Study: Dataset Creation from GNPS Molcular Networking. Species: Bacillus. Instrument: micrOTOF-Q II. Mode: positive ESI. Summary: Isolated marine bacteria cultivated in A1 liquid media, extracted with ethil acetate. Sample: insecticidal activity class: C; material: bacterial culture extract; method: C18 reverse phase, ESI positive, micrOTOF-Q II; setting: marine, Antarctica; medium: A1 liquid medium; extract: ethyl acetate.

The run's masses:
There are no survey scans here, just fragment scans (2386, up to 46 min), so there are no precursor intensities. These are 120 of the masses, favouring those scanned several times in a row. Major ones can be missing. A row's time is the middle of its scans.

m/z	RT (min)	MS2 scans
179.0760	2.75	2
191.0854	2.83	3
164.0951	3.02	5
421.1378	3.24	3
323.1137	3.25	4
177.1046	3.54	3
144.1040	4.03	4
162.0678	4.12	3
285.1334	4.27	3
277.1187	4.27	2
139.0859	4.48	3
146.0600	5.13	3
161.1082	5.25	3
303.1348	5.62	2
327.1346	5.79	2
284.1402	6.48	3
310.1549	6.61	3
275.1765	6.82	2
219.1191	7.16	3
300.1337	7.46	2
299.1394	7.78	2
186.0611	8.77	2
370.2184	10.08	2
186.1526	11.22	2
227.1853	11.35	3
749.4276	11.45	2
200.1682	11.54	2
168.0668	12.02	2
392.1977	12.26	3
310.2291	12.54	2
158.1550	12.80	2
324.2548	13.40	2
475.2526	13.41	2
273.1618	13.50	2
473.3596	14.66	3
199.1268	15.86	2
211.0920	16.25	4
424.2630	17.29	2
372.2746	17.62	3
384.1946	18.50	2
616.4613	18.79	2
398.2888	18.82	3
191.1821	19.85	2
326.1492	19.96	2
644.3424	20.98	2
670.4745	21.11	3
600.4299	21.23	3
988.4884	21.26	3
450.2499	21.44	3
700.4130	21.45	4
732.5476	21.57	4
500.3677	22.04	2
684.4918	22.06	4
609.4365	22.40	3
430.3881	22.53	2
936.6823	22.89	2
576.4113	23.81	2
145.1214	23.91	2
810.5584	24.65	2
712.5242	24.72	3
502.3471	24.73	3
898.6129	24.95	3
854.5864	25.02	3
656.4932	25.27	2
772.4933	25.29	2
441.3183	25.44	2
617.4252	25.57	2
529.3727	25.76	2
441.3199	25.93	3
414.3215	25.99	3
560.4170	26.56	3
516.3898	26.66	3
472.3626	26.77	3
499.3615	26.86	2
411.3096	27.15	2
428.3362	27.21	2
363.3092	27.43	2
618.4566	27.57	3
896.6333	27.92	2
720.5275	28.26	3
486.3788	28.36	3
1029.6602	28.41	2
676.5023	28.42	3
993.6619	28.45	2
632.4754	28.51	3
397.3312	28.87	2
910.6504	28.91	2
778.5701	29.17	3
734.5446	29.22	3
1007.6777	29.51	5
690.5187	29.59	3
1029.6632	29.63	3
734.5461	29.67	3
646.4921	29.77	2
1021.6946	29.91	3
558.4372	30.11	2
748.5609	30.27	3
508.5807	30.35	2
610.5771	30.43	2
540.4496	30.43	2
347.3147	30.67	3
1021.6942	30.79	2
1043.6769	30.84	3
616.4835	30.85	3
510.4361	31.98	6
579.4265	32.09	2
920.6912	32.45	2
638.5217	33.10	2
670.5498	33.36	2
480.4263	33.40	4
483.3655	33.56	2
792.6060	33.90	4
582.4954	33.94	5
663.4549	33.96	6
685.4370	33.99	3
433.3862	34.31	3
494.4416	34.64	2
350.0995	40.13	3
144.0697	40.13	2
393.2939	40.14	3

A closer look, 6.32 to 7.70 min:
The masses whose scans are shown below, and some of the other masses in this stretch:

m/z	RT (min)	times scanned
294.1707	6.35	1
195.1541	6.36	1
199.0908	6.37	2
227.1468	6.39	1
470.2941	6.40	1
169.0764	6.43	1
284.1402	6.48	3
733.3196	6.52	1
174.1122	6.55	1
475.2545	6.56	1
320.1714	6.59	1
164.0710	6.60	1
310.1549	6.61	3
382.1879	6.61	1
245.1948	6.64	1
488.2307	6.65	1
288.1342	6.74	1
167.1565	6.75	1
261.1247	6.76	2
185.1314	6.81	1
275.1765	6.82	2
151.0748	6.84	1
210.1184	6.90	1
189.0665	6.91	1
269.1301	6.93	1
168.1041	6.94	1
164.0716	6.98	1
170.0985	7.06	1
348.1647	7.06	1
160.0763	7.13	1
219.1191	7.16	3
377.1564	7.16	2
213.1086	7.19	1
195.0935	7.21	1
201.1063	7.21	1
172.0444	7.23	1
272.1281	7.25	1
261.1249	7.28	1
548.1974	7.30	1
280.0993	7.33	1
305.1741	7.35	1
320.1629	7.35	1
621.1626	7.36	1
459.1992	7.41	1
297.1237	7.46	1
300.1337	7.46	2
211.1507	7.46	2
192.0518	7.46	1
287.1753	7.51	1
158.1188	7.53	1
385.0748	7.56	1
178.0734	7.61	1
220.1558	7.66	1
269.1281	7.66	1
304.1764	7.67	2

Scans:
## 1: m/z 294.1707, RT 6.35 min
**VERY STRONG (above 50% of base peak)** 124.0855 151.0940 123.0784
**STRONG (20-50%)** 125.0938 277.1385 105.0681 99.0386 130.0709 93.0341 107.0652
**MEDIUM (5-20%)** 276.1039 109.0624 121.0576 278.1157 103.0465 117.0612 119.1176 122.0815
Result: Low-mass fragments fit 119.1176 C5H15N2O+. No formula scored well. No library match.

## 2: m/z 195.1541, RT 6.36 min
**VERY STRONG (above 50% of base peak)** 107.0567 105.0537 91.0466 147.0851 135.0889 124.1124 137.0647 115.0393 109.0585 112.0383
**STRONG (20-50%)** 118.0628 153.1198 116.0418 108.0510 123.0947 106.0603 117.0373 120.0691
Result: No formula scored well. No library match.

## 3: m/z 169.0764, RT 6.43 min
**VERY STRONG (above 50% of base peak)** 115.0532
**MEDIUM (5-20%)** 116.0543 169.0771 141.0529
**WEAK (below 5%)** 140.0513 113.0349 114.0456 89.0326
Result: Ion C11H9N2+, likely [M+H]+ of C11H8N2; structure open. Likely class: Indoles and derivatives.
Assigned peaks: m/z 115.0532 C9H7+ (loss of C2H2N2); m/z 169.0771 C11H9N2+ precursor
Chance of each structure for C11H8N2 [M+H]+: Norharman, c1ccc2c(c1)[nH]c1cnccc12 (6%); Carboline, c1ccc2c(c1)[nH]c1ncccc12 (5%); none of these (89%)

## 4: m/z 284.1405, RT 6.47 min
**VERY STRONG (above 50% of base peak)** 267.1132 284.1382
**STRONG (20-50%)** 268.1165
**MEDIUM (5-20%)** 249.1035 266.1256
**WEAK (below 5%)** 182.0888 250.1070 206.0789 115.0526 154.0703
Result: Reads as metal adduct ion.

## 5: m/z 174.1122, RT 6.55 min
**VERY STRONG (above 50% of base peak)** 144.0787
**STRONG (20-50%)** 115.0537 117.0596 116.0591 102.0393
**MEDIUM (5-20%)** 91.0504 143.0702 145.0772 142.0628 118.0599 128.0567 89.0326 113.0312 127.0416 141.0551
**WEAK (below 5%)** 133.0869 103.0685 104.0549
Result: Tentative composition C8H16NO3+. Some main peaks are unassigned, so the spectrum may be mixed.

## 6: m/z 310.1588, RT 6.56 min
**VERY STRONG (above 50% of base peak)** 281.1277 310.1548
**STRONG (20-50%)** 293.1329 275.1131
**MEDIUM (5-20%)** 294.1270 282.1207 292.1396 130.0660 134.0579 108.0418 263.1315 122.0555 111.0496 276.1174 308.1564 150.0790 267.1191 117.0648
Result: Ion C18H20N3O2+, likely [M+H]+ of C18H19N3O2; structure open. A better scan would help confirm this.
Assigned peaks: m/z 117.0648 C4H9N2O2+ (loss of C14H11N); m/z 130.0660 C9H8N+ (loss of C9H12N2O2); m/z 134.0579 C8H8NO+ (loss of C10H12N2O); m/z 281.1277 C17H17N2O2+ (loss of CH3N); m/z 282.1207 C16H16N3O2+ (loss of C2H4); m/z 292.1396 C18H18N3O+ (loss of H2O); m/z 310.1548 C18H20N3O2+ precursor

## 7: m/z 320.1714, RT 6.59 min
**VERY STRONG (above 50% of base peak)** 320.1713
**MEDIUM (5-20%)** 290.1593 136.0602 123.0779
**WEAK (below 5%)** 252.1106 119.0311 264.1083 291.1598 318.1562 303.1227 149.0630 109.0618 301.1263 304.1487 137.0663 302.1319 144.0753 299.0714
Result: Losses from the precursor: CH2O to 290.1593, C4H8 to 264.1083. No formula scored well. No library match.

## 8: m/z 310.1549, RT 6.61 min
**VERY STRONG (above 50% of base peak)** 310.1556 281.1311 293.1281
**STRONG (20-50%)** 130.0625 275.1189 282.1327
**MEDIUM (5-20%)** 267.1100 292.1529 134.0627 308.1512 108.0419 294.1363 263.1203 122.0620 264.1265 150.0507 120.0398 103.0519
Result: Tentative composition C18H20N3O2+. A better scan would help confirm this.

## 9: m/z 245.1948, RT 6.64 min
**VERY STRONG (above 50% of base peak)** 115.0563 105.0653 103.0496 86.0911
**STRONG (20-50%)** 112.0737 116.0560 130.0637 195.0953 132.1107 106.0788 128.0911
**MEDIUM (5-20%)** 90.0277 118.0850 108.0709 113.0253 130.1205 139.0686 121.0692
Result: Low-mass fragments fit 132.1107 C5H14N3O+, 118.0850 C5H12NO2+. No formula scored well. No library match.

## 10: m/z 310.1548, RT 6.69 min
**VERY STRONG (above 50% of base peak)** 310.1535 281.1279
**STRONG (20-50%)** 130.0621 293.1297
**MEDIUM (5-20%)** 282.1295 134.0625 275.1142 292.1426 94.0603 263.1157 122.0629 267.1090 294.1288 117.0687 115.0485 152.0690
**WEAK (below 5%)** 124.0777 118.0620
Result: Ion C18H20N3O2+, likely [M+H]+ of C18H19N3O2; structure open.
Assigned peaks: m/z 115.0485 C4H7N2O2+ (loss of C14H13N); m/z 117.0687 C9H9+ (loss of C9H11N3O2); m/z 118.0620 C3H8N3O2+ (loss of C15H12); m/z 130.0621 C4H8N3O2+ (loss of C14H12); m/z 152.0690 C8H10NO2+ (loss of C10H10N2); m/z 263.1157 C17H15N2O+ (loss of CH5NO); m/z 267.1090 C16H15N2O2+ (loss of C2H5N); m/z 275.1142 C18H15N2O+ (loss of H2O + NH3); m/z 281.1279 C17H17N2O2+ (loss of CH3N); m/z 292.1426 C18H18N3O+ (loss of H2O); m/z 293.1297 C18H17N2O2+ (loss of NH3); m/z 310.1535 C18H20N3O2+ precursor

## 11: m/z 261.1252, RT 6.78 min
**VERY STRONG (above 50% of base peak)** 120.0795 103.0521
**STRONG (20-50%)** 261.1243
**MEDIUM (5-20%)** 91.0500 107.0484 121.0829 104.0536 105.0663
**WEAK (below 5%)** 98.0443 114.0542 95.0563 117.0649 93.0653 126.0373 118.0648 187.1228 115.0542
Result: Ion C14H17N2O3+, likely [M+H]+ of C14H16N2O3; structure open.
Assigned peaks: m/z 91.0500 C2H7N2O2+ (loss of C12H10O); m/z 103.0521 C8H7+ (loss of C6H10N2O3); m/z 105.0663 C3H9N2O2+ (loss of C11H8O); m/z 107.0484 C7H7O+ (loss of C7H10N2O2); m/z 120.0795 C8H10N+ (loss of C6H7NO3); m/z 261.1243 C14H17N2O3+ precursor

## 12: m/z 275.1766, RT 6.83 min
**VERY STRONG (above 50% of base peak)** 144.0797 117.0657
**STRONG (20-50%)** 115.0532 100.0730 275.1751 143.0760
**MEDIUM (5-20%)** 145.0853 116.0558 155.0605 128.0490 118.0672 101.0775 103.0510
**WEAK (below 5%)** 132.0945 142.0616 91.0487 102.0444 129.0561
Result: Candidate ion formulas, none certain: C16H23N2O2+ 0.37. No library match.

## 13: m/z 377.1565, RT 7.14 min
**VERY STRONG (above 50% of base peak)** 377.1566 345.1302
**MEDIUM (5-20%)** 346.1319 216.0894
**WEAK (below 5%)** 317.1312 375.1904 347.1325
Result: Losses from the precursor: CH4O to 345.1302. Candidate ion formulas, none certain: C15H25N2O9+ 0.19. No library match.

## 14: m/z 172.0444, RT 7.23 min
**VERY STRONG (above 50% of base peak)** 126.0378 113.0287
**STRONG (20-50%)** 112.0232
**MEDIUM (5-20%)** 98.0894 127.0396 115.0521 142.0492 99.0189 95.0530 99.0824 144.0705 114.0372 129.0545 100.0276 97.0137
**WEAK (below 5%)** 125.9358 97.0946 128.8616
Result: Losses from the precursor: CH2O2 to 126.0378, C2H4O2 to 112.0232. No formula scored well. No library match.

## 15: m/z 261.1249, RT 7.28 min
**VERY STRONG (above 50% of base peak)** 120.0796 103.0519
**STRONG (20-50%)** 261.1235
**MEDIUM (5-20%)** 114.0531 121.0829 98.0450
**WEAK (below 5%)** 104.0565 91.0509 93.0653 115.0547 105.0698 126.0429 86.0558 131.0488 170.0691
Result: Ion C14H17N2O3+, likely [M+H]+ of C14H16N2O3; structure open.
Assigned peaks: m/z 91.0509 C2H7N2O2+ (loss of C12H10O); m/z 103.0519 C8H7+ (loss of C6H10N2O3); m/z 114.0531 C5H8NO2+ (loss of C9H9NO); m/z 120.0796 C8H10N+ (loss of C6H7NO3); m/z 261.1235 C14H17N2O3+ precursor

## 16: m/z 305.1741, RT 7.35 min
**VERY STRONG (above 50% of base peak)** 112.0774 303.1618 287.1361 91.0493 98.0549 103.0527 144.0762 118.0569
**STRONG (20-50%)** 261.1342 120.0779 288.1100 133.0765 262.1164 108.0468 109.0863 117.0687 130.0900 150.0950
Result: No formula scored well. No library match.

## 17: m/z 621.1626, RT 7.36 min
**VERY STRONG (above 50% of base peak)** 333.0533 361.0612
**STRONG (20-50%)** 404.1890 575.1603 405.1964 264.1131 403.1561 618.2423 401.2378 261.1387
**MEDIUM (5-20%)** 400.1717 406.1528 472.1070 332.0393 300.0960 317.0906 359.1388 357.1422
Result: Candidate ion formulas, none certain: C20H33N2O20+ 0.13. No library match.

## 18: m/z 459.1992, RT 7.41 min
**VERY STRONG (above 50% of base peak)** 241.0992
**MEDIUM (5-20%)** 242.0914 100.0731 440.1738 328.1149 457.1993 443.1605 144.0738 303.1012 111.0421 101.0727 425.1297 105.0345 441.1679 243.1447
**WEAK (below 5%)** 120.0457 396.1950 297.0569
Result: No formula scored well. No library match.

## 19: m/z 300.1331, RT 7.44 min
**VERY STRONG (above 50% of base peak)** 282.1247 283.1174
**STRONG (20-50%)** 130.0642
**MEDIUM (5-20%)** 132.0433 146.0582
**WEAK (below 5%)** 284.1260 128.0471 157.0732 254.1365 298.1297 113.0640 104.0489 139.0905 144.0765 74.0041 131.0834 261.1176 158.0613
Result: Ion C16H18N3O3+, likely [M+H]+ of C16H17N3O3; structure open.
Assigned peaks: m/z 128.0471 C9H6N+ (loss of C7H12N2O3); m/z 130.0642 C9H8N+ (loss of C7H10N2O3); m/z 132.0433 C8H6NO+ (loss of C8H12N2O2); m/z 146.0582 C9H8NO+ (loss of C7H10N2O2); m/z 282.1247 C16H16N3O2+ (loss of H2O)
Chance of each structure for C16H17N3O3 [M+H]+: O=C1C2CC3(O)c4ccccc4NC3N2C(=O)C2CCCN12 (48%); none of these (52%)

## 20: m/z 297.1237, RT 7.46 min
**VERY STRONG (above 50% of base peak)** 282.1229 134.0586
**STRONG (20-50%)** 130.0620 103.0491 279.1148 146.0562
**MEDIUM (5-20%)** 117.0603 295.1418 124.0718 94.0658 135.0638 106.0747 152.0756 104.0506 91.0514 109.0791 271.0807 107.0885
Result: Losses from the precursor: C6H12O6 to 117.0603. Low-mass fragments fit 94.0658 C6H8N+. No formula scored well. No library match.

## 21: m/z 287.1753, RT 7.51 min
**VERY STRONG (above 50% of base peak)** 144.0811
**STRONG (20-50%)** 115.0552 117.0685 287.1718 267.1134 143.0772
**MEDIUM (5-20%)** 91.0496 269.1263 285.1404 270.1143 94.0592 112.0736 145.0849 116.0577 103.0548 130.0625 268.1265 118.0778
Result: Ion C17H23N2O2+, likely [M+H]+ of C17H22N2O2; structure open.
Assigned peaks: m/z 91.0496 C2H7N2O2+ (loss of C15H16); m/z 103.0548 C8H7+ (loss of C9H16N2O2); m/z 112.0736 C6H10NO+ (loss of C11H13NO); m/z 115.0552 C9H7+ (loss of C8H16N2O2); m/z 117.0685 C9H9+ (loss of C8H14N2O2); m/z 144.0811 C10H10N+ (loss of C7H13NO2); m/z 287.1718 C17H23N2O2+ precursor

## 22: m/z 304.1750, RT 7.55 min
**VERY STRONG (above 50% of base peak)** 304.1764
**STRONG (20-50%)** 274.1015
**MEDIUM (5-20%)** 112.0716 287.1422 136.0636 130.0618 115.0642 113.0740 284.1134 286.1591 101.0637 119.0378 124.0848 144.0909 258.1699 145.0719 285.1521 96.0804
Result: Losses from the precursor: CH2O2 to 258.1699. No formula scored well. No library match.

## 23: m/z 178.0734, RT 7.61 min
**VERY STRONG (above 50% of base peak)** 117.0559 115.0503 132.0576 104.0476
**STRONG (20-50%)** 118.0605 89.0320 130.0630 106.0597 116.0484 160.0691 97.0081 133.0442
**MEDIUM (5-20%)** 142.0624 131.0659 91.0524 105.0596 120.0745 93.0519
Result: No formula scored well. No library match.

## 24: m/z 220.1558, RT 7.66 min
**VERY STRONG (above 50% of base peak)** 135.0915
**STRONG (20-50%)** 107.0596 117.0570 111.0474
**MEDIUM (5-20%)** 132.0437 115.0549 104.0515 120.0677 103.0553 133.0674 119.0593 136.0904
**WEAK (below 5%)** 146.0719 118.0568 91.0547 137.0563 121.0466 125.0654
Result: No formula scored well. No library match.

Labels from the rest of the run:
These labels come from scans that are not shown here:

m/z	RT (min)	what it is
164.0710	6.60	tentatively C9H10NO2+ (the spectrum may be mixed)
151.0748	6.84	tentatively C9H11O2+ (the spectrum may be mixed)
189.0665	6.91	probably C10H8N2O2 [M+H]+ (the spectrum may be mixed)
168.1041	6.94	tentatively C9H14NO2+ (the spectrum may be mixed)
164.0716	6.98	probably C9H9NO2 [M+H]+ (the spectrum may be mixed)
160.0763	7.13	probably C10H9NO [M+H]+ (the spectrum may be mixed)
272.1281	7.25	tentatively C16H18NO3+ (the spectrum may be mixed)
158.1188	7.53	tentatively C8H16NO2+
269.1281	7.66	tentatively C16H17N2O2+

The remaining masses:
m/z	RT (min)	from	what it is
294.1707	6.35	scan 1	no label
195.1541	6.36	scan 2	no label
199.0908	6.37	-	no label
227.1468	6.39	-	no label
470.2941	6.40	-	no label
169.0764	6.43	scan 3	probably C11H8N2 [M+H]+
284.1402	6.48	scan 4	probably a metal adduct ion
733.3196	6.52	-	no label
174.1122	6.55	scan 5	tentatively C8H16NO3+ (the spectrum may be mixed)
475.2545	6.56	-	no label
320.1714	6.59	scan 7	no label
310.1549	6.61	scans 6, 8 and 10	probably C18H19N3O2 [M+H]+
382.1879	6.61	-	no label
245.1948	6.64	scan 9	no label
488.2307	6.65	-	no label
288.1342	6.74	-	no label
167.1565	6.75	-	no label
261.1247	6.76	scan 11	probably C14H16N2O3 [M+H]+
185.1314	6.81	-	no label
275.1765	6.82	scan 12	no label
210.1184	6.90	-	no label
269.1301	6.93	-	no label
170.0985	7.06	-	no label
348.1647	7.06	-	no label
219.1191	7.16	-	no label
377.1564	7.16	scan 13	no label
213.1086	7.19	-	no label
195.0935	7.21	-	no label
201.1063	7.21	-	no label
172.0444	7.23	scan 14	no label
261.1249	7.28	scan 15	probably C14H16N2O3 [M+H]+
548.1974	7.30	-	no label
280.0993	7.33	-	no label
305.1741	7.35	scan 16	no label
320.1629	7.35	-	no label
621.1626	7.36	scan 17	no label
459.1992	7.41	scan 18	no label
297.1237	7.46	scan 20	no label
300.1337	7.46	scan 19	probably C16H17N3O3 [M+H]+
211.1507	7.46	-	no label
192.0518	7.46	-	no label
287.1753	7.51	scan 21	probably C17H22N2O2 [M+H]+
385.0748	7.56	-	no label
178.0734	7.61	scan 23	no label
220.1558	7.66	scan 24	no label
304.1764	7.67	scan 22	no label